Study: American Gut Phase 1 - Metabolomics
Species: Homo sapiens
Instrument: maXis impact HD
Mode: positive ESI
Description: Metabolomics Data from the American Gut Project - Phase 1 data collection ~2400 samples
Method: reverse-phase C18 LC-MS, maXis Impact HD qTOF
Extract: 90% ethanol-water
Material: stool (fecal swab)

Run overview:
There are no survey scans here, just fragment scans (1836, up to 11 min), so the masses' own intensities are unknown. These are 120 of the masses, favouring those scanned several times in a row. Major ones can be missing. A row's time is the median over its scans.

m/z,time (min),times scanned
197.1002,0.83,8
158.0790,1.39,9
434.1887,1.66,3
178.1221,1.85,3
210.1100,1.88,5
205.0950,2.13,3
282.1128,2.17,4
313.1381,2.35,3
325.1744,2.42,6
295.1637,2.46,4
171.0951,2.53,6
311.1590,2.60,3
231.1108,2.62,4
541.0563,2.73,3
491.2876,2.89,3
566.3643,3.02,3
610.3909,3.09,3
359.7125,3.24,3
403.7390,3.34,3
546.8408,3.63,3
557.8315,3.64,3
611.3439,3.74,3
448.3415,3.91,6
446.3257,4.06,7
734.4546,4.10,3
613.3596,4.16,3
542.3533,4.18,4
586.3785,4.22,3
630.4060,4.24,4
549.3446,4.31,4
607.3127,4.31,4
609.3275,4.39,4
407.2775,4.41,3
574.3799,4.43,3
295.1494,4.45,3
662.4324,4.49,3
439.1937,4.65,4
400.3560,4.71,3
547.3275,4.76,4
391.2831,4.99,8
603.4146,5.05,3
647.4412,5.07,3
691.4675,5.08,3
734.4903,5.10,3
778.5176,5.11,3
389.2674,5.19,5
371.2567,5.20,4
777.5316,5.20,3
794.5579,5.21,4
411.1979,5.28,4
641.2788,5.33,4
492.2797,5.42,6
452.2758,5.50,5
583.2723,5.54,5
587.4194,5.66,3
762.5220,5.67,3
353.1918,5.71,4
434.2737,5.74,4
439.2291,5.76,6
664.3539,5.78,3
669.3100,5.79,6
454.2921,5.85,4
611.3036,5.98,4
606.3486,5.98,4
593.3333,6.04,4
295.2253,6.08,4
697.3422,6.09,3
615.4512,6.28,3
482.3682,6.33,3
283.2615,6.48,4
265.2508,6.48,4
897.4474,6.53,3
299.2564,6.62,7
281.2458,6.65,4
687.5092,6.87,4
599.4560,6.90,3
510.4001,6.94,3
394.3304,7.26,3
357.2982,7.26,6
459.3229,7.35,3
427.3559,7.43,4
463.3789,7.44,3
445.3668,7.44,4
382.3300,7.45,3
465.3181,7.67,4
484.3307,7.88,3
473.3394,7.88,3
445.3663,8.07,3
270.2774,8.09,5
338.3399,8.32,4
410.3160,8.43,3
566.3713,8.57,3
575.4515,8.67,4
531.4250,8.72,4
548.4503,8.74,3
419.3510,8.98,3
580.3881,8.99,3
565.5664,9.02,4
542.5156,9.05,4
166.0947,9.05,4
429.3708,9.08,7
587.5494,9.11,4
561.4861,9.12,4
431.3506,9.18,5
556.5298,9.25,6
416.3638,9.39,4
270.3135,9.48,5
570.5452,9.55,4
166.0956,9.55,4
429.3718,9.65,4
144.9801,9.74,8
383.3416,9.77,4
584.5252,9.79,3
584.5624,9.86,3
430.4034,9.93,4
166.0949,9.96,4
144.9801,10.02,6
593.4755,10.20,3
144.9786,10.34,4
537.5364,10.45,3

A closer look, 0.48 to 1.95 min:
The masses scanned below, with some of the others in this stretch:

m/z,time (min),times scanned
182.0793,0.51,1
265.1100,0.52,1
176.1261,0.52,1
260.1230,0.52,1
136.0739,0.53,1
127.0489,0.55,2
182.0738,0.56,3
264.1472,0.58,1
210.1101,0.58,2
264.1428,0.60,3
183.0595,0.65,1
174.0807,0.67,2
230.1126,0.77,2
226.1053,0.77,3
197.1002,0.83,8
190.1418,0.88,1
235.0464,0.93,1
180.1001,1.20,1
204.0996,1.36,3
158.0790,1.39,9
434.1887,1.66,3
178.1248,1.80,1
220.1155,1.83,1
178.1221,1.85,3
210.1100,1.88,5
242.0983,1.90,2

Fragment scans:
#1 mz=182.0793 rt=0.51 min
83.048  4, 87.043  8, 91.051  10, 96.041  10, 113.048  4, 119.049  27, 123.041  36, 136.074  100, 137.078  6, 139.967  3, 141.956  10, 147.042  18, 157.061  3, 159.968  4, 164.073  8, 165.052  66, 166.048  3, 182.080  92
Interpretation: Formula C9H11NO3, ion [M+H]+. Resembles Tyrosine (NC(Cc1ccc(O)cc1)C(=O)O) but not peak for peak; possibly an isomer.

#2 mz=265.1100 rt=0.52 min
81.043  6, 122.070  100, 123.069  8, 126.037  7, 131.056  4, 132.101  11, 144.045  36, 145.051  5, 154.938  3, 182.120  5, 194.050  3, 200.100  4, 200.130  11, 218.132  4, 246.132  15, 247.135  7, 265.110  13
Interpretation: The ion is C12H17N4OS+. Confidence 1.00. Likely class: Diazines.

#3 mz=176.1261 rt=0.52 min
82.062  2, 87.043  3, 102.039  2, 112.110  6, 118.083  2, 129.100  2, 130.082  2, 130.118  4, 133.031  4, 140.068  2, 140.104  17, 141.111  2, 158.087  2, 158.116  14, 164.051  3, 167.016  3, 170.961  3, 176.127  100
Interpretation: Mass differences fit H2O to 158.116, 2 H2O to 140.104, CH2O2 + H2O to 112.110. Assigned product ions: 158.116 C8H16NO2+, 140.104 C8H14NO+, 112.110 C7H14N+, 87.043 C4H7O2+. C8H18NO3+; most likely C8H17NO3 as [M+H]+. No structure assigned. Confidence 0.79.

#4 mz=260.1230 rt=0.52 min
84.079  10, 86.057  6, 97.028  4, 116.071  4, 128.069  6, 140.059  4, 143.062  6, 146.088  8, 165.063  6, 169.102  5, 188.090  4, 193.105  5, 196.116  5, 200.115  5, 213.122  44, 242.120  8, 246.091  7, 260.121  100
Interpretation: Best ion formula, uncertain: C10H18N3O5+. Another ion of the same compound would help confirm this.

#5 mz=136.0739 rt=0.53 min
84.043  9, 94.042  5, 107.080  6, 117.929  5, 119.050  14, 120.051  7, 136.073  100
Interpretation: The ion is C8H10NO+. A better scan would help confirm this.

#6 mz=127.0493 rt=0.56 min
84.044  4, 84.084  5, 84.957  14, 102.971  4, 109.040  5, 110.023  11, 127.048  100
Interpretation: Mass differences fit NH3 to 110.023, HNCO to 84.044. C5H7N2O2+; most likely C5H6N2O2 as [M+H]+. No structure assigned.

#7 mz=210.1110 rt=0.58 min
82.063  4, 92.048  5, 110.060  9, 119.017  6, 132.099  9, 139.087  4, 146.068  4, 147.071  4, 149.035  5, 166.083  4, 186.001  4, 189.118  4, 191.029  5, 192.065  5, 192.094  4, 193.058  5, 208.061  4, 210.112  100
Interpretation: Best ion formula, uncertain: C11H16NO3+. A better scan would help confirm this.

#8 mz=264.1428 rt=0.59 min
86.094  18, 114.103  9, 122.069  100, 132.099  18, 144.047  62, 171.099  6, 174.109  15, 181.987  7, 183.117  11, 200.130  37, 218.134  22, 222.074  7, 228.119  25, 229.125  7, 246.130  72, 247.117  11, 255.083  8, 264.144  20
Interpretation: Mass differences fit NH3 to 247.117, H2O to 246.130, 2 H2O to 228.119, C5H8O4 to 132.099. Best ion formula, uncertain: C11H22NO6+. A better scan would help confirm this.

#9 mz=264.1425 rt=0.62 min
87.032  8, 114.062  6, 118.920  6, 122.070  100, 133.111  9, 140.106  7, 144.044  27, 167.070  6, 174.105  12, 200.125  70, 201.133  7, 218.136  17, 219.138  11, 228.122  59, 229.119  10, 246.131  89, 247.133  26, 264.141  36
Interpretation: Mass differences fit H2O to 246.131, 2 H2O to 228.122, CH2O2 to 218.136, CH2O2 + H2O to 200.125. Assigned product ions: 246.131 C11H20NO5+, 228.122 C11H18NO4+, 200.125 C10H18NO3+. C11H22NO6+; most likely C11H21NO6 as [M+H]+. No structure assigned. Confidence 0.88.
Candidates for C11H21NO6 [M+H]+, with the chance of each: CC(C)CC(NCC(=O)C(O)C(O)CO)C(=O)O (0.13) | none of these (0.87)

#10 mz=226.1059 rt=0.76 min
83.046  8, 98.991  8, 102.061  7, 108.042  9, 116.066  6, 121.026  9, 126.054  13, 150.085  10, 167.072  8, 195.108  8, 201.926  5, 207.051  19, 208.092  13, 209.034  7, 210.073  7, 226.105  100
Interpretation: Best ion formula, uncertain: C11H16NO4+. A better scan would help confirm this.

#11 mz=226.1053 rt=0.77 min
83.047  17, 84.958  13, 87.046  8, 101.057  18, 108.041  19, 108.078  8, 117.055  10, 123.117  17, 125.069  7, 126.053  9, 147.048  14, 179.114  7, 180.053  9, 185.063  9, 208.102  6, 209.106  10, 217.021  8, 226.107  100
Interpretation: Best ion formula, uncertain: C11H16NO4+. A better scan would help confirm this.

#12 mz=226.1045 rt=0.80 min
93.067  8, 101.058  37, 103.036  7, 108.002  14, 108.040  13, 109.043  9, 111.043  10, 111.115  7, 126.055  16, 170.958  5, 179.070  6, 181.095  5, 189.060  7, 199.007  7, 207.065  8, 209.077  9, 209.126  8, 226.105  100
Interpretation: Mass differences fit NH3 to 209.077. Best ion formula, uncertain: C11H16NO4+. A better scan would help confirm this. Confidence 0.72.

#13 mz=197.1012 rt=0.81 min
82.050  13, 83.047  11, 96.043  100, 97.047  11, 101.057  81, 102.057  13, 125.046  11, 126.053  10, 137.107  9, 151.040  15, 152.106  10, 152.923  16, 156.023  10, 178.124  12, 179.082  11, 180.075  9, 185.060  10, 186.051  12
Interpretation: Ranked ion formulas (unconfirmed): C8H13N4O2+ 0.75. The first would be C8H12N4O2 as [M+H]+. If C8H13N4O2+: assigned product ions: 180.075 C8H10N3O2+, 126.053 C6H8NO2+, 96.043 C5H6NO+.

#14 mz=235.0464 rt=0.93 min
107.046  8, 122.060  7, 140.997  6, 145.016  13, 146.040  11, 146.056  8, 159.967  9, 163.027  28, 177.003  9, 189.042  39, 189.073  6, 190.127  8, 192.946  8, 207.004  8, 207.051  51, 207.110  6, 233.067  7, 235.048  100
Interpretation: Reads as metal adduct ion. A better scan would help confirm this. Confidence 0.87.

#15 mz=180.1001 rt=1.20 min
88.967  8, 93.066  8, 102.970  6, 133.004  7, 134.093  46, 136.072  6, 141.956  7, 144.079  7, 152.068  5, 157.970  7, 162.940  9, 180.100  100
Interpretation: Mass differences fit C2H4 to 152.068, 2 H2O to 144.079, CH2O2 to 134.093. The ion is C10H14NO2+. A better scan would help confirm this.

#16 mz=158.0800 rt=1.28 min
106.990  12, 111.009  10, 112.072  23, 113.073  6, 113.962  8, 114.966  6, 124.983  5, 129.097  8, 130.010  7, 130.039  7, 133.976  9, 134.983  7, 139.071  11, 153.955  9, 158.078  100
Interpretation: The ion is C7H12NO3+. A better scan would help confirm this.

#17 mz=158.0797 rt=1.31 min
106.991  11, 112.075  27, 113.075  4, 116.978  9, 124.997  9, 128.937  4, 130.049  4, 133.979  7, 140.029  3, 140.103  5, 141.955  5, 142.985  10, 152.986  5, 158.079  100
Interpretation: Mass differences fit CH2O2 to 112.075. Fragments: 130.049 C5H8NO3+, 112.075 C6H10NO+. Best ion formula, uncertain: C7H12NO3+.

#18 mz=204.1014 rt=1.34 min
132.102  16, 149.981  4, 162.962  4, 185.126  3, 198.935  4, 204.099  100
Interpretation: Best ion formula, uncertain: C12H14NO2+.

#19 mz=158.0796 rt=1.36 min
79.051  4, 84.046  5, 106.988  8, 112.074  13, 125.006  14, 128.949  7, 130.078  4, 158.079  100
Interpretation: Mass differences fit CH2O2 to 112.074. C7H12NO3+; most likely C7H11NO3 as [M+H]+. No structure assigned.

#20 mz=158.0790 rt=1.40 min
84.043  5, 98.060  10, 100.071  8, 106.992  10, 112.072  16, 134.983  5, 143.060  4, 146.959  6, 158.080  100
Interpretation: Mass differences fit CH2O2 to 112.072. The ion is C7H12NO3+. A better scan would help confirm this.

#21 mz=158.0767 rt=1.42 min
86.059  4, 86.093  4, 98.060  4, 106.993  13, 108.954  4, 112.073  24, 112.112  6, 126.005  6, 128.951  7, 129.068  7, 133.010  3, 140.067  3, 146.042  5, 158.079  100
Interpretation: Unknown.

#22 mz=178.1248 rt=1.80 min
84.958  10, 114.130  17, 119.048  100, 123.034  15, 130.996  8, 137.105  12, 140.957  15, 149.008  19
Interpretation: The ion is C11H16NO+. Confidence 0.91.

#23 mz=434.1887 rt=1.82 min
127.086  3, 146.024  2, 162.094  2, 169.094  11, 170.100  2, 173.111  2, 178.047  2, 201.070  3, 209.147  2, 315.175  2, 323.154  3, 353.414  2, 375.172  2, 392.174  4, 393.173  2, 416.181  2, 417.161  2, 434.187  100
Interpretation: Mass differences fit NH3 to 417.161, C2H2O to 392.174.

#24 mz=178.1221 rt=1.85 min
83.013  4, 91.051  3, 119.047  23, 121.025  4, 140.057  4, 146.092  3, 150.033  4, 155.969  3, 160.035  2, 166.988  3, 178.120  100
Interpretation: Best ion formula, uncertain: C11H16NO+.

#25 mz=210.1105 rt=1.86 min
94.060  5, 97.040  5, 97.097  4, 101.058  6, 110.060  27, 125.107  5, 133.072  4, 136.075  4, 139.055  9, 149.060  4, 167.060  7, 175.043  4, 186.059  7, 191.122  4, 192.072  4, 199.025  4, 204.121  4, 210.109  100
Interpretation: Best ion formula, uncertain: C11H16NO3+. A better scan would help confirm this.

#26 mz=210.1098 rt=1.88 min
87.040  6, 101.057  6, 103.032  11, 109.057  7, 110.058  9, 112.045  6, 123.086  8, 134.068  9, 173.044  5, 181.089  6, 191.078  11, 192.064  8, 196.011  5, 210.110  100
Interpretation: Best ion formula, uncertain: C11H16NO3+. A better scan would help confirm this.

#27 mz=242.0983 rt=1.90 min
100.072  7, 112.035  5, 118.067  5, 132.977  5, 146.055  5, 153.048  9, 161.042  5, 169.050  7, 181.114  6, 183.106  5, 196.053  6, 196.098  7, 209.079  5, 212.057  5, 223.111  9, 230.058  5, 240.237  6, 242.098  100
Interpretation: The ion is C9H17NNaO5+. Another ion of the same compound would help confirm this.

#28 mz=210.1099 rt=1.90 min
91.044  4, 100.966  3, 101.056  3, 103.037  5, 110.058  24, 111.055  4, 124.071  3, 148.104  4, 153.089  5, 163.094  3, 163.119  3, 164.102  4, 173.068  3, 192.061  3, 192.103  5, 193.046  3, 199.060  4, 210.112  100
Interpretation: Best ion formula, uncertain: C11H16NO3+. A better scan would help confirm this.

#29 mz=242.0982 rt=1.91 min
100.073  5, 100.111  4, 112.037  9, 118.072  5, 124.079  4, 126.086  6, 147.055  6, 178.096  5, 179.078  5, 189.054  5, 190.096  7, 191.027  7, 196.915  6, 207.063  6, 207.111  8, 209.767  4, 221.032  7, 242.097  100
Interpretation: The ion is C9H17NNaO5+. Another ion of the same compound would help confirm this.

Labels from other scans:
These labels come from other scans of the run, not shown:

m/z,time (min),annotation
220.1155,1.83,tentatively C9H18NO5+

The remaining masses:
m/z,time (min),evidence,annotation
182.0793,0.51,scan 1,"tentatively Tyrosine or an isomer, C9H11NO3 [M+H]+"
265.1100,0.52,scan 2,C12H17N4OS+
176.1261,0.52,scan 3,probably C8H17NO3 [M+H]+
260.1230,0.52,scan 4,tentatively C10H18N3O5+
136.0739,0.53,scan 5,probably C8H10NO+
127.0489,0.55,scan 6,probably C5H6N2O2 [M+H]+
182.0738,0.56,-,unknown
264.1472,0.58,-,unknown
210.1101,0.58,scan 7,tentatively C11H16NO3+
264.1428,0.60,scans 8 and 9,probably C11H21NO6 [M+H]+
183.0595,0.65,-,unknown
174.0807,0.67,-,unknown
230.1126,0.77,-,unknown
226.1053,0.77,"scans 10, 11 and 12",tentatively C11H16NO4+
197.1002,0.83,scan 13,unknown
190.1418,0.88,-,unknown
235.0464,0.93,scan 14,probably a metal adduct ion
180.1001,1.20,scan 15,probably C10H14NO2+
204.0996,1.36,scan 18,tentatively C12H14NO2+
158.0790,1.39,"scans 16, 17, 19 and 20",probably C7H11NO3 [M+H]+
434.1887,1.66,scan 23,unknown
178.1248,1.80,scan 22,C11H16NO+
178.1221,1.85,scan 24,tentatively C11H16NO+
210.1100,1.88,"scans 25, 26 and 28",tentatively C11H16NO3+
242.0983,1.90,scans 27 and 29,probably C9H17NNaO5+